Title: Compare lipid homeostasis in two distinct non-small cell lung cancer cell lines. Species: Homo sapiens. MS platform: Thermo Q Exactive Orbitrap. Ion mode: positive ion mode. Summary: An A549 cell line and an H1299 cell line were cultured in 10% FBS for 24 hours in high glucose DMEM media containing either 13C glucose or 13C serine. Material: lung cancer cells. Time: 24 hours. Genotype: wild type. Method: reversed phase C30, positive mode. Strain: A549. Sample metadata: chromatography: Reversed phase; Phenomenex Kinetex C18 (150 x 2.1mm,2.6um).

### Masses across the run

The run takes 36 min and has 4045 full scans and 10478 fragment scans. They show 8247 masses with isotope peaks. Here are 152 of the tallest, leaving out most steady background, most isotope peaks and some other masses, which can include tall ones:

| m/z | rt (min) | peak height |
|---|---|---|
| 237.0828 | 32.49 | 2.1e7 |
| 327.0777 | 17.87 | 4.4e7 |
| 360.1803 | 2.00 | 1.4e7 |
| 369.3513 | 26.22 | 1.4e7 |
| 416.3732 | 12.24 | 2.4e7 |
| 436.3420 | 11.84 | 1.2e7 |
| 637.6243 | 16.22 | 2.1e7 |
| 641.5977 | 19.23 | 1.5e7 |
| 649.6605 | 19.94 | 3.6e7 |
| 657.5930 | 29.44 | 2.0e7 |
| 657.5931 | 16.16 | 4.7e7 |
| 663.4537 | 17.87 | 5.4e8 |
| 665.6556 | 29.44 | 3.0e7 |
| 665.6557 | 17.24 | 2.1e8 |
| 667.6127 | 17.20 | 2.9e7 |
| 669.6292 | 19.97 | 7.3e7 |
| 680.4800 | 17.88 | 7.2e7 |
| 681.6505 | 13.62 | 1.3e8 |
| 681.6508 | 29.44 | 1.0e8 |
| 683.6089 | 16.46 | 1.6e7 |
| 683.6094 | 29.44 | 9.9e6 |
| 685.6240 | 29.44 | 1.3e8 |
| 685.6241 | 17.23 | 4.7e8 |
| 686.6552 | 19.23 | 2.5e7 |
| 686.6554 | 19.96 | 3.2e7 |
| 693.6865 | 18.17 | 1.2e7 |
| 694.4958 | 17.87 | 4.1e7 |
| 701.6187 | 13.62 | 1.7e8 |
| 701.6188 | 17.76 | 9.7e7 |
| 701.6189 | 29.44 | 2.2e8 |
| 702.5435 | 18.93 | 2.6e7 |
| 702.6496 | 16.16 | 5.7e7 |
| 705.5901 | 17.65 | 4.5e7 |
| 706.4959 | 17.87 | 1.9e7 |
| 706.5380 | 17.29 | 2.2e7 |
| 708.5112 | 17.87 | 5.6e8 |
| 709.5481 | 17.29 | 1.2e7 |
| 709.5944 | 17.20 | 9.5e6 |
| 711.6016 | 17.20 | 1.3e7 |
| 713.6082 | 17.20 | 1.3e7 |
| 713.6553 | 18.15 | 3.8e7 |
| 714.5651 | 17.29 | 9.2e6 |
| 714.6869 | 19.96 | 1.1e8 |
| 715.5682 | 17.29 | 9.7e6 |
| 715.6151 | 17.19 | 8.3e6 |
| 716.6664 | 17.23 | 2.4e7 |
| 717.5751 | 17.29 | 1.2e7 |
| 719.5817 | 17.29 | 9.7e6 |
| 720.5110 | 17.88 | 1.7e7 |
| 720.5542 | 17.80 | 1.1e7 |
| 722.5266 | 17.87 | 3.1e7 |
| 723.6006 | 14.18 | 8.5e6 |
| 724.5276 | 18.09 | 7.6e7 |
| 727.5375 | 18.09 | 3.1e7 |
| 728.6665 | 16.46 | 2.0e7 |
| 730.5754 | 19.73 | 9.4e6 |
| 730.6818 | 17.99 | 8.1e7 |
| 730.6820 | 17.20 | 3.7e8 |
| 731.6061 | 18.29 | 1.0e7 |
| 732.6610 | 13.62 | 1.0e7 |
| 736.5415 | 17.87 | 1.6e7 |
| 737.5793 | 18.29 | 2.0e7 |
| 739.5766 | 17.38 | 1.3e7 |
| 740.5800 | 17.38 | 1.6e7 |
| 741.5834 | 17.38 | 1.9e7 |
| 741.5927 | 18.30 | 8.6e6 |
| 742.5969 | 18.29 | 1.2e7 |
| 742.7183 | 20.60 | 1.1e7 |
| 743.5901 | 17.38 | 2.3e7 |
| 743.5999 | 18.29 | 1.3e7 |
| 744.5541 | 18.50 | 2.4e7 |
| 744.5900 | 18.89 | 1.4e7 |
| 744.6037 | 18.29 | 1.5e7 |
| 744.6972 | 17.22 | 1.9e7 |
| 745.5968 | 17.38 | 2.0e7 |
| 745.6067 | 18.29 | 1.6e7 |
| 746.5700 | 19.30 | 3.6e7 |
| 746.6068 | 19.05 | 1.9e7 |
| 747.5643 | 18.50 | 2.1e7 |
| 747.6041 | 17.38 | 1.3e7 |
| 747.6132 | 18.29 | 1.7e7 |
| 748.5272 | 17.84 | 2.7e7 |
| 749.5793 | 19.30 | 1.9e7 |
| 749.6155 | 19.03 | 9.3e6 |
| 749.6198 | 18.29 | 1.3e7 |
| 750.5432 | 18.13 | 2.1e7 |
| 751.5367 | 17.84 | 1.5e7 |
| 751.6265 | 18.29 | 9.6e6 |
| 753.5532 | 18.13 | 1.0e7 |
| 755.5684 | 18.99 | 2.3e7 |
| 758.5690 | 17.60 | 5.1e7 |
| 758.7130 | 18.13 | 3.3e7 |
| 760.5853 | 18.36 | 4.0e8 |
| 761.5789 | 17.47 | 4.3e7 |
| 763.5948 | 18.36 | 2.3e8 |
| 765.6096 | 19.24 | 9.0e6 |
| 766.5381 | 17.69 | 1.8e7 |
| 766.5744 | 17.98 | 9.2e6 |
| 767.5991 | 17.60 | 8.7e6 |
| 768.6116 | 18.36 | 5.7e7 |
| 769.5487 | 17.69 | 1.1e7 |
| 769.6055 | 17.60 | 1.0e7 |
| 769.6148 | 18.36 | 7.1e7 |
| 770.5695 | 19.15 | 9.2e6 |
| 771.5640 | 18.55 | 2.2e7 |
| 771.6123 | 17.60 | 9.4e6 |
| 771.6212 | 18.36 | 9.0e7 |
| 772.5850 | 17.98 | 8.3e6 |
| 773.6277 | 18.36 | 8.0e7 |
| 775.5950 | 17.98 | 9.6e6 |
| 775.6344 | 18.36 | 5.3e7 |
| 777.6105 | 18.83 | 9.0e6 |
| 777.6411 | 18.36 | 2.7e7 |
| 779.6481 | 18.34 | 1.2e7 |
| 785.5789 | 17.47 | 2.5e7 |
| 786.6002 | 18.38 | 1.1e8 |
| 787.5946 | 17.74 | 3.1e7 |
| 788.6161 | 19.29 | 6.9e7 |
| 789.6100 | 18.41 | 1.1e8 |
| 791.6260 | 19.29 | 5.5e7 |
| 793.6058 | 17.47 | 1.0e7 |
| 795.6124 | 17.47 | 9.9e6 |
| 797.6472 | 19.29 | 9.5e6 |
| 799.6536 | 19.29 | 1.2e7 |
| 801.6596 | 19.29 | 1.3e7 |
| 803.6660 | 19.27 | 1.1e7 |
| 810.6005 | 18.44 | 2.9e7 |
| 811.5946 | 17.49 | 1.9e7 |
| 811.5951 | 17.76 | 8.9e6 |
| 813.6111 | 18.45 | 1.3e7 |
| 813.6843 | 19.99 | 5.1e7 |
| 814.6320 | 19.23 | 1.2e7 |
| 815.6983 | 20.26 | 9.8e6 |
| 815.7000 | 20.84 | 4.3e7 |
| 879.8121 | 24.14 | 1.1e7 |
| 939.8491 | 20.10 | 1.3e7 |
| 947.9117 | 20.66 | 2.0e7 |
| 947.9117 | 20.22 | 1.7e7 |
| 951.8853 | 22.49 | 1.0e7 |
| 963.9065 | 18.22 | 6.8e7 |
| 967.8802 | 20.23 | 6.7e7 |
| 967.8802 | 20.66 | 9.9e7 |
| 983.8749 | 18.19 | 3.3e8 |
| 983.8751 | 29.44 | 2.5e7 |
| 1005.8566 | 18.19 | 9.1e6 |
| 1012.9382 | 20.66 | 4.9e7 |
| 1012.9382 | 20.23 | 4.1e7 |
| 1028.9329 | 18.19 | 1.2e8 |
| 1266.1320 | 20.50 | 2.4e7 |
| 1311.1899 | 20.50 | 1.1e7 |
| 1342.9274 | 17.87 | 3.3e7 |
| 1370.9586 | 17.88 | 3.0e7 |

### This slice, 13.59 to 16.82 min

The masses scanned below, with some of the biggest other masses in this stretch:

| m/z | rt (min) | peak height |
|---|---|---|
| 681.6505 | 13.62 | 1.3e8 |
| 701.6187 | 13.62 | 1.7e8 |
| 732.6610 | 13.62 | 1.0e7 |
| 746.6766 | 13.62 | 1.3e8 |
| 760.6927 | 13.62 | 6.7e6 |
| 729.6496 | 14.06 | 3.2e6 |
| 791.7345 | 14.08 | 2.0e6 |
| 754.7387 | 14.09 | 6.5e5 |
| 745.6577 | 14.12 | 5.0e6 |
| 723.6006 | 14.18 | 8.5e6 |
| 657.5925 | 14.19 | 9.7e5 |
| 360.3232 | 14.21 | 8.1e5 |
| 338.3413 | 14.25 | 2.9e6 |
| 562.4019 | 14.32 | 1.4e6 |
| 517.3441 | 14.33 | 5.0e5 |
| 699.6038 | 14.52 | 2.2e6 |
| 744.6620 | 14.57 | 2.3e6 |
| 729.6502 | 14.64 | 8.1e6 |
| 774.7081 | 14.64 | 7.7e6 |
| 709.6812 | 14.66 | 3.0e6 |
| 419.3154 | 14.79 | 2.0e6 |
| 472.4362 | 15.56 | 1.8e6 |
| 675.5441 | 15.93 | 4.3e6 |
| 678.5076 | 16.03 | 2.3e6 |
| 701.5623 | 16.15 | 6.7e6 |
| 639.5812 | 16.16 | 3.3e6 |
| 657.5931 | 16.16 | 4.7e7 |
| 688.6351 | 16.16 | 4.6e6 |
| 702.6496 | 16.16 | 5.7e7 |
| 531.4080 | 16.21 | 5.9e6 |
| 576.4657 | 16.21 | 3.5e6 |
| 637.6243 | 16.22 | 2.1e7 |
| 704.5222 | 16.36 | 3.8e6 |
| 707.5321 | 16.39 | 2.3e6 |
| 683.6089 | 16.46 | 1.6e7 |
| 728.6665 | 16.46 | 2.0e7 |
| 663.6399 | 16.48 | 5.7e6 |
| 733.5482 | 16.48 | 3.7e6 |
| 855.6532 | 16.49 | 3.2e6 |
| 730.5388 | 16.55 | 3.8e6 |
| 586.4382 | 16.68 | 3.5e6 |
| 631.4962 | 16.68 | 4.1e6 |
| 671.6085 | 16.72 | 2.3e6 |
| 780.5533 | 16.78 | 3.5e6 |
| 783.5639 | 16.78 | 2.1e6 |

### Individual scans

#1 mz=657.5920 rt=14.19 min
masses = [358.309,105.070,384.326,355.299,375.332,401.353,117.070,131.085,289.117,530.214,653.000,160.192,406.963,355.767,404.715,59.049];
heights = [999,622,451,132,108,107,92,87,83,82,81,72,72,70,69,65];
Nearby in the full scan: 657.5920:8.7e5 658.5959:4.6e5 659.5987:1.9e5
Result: Best ion formula, uncertain: C42H77N2O3+. Estimated probability 0.65.
Peak assignments:
59.049: C3H7O+
105.070: C8H9+
117.070: C9H9+
131.085: C10H11+
355.299: C25H39O+
358.309: C24H40NO+
384.326: C26H42NO+
401.353: C26H45N2O+

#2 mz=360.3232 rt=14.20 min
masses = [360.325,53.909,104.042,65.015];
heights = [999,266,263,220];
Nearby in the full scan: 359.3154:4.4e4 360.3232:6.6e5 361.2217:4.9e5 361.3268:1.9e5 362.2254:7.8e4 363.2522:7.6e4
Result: Ion formula C22H43NNaO+; adduct and structure open. Another ion of the same compound would help confirm this.

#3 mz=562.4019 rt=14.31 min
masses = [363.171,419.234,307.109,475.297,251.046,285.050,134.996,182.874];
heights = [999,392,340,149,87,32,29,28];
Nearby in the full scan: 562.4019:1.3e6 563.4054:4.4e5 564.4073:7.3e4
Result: Tentative formulas, best first: C33H57NO4P+, score 0.86. The first would be C33H56NO4P as [M+H]+. Under C33H57NO4P+: peaks explained: 475.297 C28H44O4P+, 419.234 C24H36O4P+, 363.171 C20H28O4P+, 307.109 C16H20O4P+, 251.046 C12H12O4P+.

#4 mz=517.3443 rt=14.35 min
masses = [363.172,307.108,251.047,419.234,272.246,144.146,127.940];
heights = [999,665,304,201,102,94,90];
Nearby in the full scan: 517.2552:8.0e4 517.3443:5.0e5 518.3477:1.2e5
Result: Best ion formula, uncertain: C31H50O4P+. Estimated probability 0.59.
Candidates for C31H49O4P [M+H]+, with the chance of each:
CC(C)OP(=O)(Oc1ccc(C(C)(C)C)cc1C(C)(C)C)Oc1ccc(C(C)(C)C)cc1C(C)(C)C (in silico) (12%)
something else (88%)
Peak assignments:
251.047: C12H12O4P+
307.108: C16H20O4P+
363.172: C20H28O4P+
419.234: C24H36O4P+ loss of C7H14

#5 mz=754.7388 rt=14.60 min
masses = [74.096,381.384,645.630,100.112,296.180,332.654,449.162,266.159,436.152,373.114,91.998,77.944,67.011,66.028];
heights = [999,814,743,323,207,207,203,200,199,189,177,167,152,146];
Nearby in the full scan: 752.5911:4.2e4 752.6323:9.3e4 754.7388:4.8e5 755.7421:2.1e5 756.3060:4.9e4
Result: Small ions: 100.112 C6H14N+, 74.096 C4H12N+.

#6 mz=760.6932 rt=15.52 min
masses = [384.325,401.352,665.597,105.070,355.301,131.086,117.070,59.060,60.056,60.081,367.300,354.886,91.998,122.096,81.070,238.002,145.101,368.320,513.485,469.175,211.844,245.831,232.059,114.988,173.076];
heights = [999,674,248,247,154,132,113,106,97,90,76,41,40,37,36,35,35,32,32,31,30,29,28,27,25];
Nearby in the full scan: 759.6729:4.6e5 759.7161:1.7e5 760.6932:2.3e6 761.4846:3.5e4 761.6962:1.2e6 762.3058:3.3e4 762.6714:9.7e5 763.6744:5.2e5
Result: Small ions: 131.086 C10H11+, 117.070 C9H9+, 105.070 C8H9+, 60.081 C3H10N+, 59.060 C2H7N2+.

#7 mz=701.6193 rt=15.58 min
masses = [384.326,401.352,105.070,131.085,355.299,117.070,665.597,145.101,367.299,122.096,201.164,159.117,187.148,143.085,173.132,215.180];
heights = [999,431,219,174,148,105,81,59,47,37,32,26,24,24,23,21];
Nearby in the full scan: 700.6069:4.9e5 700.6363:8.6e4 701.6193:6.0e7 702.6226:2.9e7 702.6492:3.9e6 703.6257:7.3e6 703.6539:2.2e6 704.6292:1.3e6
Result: Tentatively CCCCCCC(O)CCCCCCCCCCC(=O)NCc1cccc(CNC(=O)CCCCCCCCCCC(O)CCCCCC)c1 or a related isomer (C44H80N2O4, [M+H]+). Estimated probability 0.54. Class: Fatty Acyls.
Peak assignments:
105.070: C8H9+
117.070: C9H9+
131.085: C10H11+
145.101: C11H13+
355.299: C25H39O+
367.299: C26H39O+
384.326: C26H42NO+
401.352: C26H45N2O+
665.597: C44H77N2O2+ loss of 2 H2O

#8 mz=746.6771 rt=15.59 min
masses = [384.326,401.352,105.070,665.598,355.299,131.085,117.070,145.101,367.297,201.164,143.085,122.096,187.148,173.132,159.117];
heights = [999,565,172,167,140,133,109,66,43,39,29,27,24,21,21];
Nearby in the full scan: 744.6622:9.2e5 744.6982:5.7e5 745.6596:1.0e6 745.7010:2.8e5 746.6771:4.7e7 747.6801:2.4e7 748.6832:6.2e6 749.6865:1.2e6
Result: Small ions: 145.101 C11H13+, 131.085 C10H11+, 117.070 C9H9+, 105.070 C8H9+. Tentative formulas, best first: C44H93NO5P+, score 0.18; C46H88N3O4+, score 0.08.

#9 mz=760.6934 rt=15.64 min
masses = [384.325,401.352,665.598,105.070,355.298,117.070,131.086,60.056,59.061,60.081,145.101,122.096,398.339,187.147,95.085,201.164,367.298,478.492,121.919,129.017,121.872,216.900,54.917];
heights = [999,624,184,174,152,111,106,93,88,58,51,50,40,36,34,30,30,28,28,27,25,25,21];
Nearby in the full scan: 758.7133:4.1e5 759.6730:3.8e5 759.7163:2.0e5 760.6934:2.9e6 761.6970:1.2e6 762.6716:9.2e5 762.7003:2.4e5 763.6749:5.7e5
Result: Small ions: 145.101 C11H13+, 131.086 C10H11+, 117.070 C9H9+, 105.070 C8H9+, 60.081 C3H10N+, 59.061 C2H7N2+.

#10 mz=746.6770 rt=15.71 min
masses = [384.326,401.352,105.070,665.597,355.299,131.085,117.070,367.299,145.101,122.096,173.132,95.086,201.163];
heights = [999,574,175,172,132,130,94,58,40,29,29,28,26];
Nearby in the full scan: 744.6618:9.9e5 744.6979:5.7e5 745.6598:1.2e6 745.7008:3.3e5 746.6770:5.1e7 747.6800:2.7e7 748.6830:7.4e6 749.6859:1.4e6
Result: Small ions: 131.085 C10H11+, 117.070 C9H9+, 105.070 C8H9+. Tentative formulas, best first: C44H93NO5P+, score 0.13; C46H88N3O4+, score 0.10.

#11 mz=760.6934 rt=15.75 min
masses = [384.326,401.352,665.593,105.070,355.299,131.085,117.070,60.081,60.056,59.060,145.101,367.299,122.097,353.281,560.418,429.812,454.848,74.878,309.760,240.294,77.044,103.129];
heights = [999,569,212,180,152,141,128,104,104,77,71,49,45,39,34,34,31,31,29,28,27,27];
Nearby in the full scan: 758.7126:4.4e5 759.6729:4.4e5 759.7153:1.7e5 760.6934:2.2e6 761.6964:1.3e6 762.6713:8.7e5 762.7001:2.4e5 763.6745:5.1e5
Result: Small ions: 145.101 C11H13+, 131.085 C10H11+, 117.070 C9H9+, 105.070 C8H9+, 60.081 C3H10N+, 59.060 C2H7N2+.

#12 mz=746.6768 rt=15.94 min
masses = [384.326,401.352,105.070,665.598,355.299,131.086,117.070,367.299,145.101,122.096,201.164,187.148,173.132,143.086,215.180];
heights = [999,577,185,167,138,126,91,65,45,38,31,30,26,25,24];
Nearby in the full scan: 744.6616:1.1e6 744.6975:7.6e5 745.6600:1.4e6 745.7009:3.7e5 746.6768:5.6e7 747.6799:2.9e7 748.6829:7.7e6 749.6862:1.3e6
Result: Small ions: 131.086 C10H11+, 117.070 C9H9+, 105.070 C8H9+. Tentative formulas, best first: C46H88N3O4+, score 0.21.

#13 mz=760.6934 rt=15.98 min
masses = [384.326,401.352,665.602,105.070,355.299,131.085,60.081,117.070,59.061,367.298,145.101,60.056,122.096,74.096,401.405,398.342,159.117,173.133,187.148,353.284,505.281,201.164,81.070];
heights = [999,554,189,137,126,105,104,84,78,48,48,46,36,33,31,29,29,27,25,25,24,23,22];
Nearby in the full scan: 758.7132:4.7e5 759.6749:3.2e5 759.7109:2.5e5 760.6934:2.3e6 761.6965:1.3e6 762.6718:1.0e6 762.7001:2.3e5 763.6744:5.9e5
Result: Small ions: 131.085 C10H11+, 117.070 C9H9+, 105.070 C8H9+, 60.081 C3H10N+, 59.061 C2H7N2+.

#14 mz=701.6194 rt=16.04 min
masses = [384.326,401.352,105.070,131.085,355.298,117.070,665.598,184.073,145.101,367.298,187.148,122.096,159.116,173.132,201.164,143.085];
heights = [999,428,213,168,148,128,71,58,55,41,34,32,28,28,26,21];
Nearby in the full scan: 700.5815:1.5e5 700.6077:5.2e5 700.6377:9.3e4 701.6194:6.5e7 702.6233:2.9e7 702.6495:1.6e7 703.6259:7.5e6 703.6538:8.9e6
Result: Tentatively CCCCCCC(O)CCCCCCCCCCC(=O)NCc1cccc(CNC(=O)CCCCCCCCCCC(O)CCCCCC)c1 or a related isomer (C44H80N2O4, [M+H]+). Estimated probability 0.54. Class: Fatty Acyls.
Peak assignments:
105.070: C8H9+
117.070: C9H9+
131.085: C10H11+
145.101: C11H13+
355.298: C25H39O+
367.298: C26H39O+
384.326: C26H42NO+
401.352: C26H45N2O+
665.598: C44H77N2O2+ loss of 2 H2O

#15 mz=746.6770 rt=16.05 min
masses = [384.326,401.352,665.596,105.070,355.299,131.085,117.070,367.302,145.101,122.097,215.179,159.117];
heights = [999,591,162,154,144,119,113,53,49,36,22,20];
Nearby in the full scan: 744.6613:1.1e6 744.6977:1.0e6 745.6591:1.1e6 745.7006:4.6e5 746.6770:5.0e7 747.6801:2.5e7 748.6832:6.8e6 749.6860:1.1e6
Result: Small ions: 131.085 C10H11+, 117.070 C9H9+, 105.070 C8H9+. Tentative formulas, best first: C44H93NO5P+, score 0.16; C46H88N3O4+, score 0.10.

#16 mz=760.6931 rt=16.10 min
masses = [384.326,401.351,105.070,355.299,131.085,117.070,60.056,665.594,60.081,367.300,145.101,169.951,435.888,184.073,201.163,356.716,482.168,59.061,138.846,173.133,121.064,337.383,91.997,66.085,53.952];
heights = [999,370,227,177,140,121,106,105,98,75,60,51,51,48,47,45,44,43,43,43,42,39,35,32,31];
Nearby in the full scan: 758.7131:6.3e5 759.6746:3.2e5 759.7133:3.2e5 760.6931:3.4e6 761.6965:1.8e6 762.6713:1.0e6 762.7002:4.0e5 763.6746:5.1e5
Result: Small ions: 145.101 C11H13+, 131.085 C10H11+, 117.070 C9H9+, 105.070 C8H9+, 60.081 C3H10N+.

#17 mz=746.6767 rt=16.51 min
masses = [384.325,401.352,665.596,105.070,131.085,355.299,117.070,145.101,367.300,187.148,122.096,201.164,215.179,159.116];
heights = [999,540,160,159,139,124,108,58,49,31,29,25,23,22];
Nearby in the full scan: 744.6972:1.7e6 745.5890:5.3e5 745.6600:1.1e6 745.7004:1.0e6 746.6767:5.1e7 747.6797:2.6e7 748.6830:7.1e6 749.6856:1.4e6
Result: Small ions: 145.101 C11H13+, 131.085 C10H11+, 117.070 C9H9+, 105.070 C8H9+. Tentative formulas, best first: C46H88N3O4+, score 0.27.

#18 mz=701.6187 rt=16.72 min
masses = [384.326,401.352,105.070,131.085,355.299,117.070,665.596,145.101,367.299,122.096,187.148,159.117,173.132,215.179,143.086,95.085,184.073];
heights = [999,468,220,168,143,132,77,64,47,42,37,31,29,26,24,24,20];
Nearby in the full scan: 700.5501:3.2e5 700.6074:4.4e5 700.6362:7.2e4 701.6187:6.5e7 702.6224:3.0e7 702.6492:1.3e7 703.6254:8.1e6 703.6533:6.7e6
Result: Tentatively CCCCCCC(O)CCCCCCCCCCC(=O)NCc1cccc(CNC(=O)CCCCCCCCCCC(O)CCCCCC)c1 or a related isomer (C44H80N2O4, [M+H]+). Estimated probability 0.54. Class: Fatty Acyls.
Peak assignments:
105.070: C8H9+
117.070: C9H9+
122.096: C8H12N+
131.085: C10H11+
145.101: C11H13+
355.299: C25H39O+
367.299: C26H39O+
384.326: C26H42NO+
401.352: C26H45N2O+
665.596: C44H77N2O2+ loss of 2 H2O

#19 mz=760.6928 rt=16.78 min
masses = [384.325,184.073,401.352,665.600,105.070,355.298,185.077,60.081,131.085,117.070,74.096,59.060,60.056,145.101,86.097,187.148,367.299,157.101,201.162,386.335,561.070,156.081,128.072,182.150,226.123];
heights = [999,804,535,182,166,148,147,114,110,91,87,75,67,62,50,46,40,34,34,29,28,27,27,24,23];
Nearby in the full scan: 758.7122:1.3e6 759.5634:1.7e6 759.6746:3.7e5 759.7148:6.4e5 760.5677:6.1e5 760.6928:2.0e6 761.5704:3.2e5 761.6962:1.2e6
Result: Small ions: 145.101 C11H13+, 131.085 C10H11+, 117.070 C9H9+, 105.070 C8H9+, 74.096 C4H12N+, 60.081 C3H10N+, 59.060 C2H7N2+.

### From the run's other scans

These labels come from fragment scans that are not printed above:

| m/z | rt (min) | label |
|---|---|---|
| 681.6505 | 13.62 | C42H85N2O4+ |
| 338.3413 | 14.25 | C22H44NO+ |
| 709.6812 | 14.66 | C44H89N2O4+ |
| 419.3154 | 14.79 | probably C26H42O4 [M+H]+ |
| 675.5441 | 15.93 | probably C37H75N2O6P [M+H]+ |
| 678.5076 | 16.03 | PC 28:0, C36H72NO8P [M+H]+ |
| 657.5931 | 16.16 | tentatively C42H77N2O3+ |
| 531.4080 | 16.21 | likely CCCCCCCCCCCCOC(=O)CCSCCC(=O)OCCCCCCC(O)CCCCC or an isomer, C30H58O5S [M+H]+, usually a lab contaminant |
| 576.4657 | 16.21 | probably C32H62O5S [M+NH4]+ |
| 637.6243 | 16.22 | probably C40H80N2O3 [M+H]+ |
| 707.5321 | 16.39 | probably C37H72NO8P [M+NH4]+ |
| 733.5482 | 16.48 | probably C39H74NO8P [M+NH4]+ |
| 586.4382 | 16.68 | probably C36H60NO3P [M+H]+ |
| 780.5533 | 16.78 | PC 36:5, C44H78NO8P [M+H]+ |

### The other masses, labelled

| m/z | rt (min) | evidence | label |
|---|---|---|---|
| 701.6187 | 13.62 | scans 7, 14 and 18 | tentatively CCCCCCC(O)CCCCCCCCCCC(=O)NCc1cccc(CNC(=O)CCCCCCCCCCC(O)CCCCCC)c1 or an isomer, C44H80N2O4 [M+H]+, usually a lab contaminant |
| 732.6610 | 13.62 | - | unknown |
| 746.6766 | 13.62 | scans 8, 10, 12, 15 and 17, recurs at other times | unknown (perhaps background, or a peak's tail) |
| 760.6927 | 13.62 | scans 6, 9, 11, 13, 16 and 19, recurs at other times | unknown (perhaps background, or a peak's tail) |
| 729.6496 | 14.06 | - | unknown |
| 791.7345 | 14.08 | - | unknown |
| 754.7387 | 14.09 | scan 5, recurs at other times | unknown (perhaps background, or a peak's tail) |
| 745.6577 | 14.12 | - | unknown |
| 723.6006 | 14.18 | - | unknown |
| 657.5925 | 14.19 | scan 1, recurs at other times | tentatively C42H77N2O3+ (perhaps background, or a peak's tail) |
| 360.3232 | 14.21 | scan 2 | probably C22H43NNaO+ |
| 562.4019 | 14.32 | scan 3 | unknown |
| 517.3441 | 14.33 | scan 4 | tentatively C31H50O4P+ |
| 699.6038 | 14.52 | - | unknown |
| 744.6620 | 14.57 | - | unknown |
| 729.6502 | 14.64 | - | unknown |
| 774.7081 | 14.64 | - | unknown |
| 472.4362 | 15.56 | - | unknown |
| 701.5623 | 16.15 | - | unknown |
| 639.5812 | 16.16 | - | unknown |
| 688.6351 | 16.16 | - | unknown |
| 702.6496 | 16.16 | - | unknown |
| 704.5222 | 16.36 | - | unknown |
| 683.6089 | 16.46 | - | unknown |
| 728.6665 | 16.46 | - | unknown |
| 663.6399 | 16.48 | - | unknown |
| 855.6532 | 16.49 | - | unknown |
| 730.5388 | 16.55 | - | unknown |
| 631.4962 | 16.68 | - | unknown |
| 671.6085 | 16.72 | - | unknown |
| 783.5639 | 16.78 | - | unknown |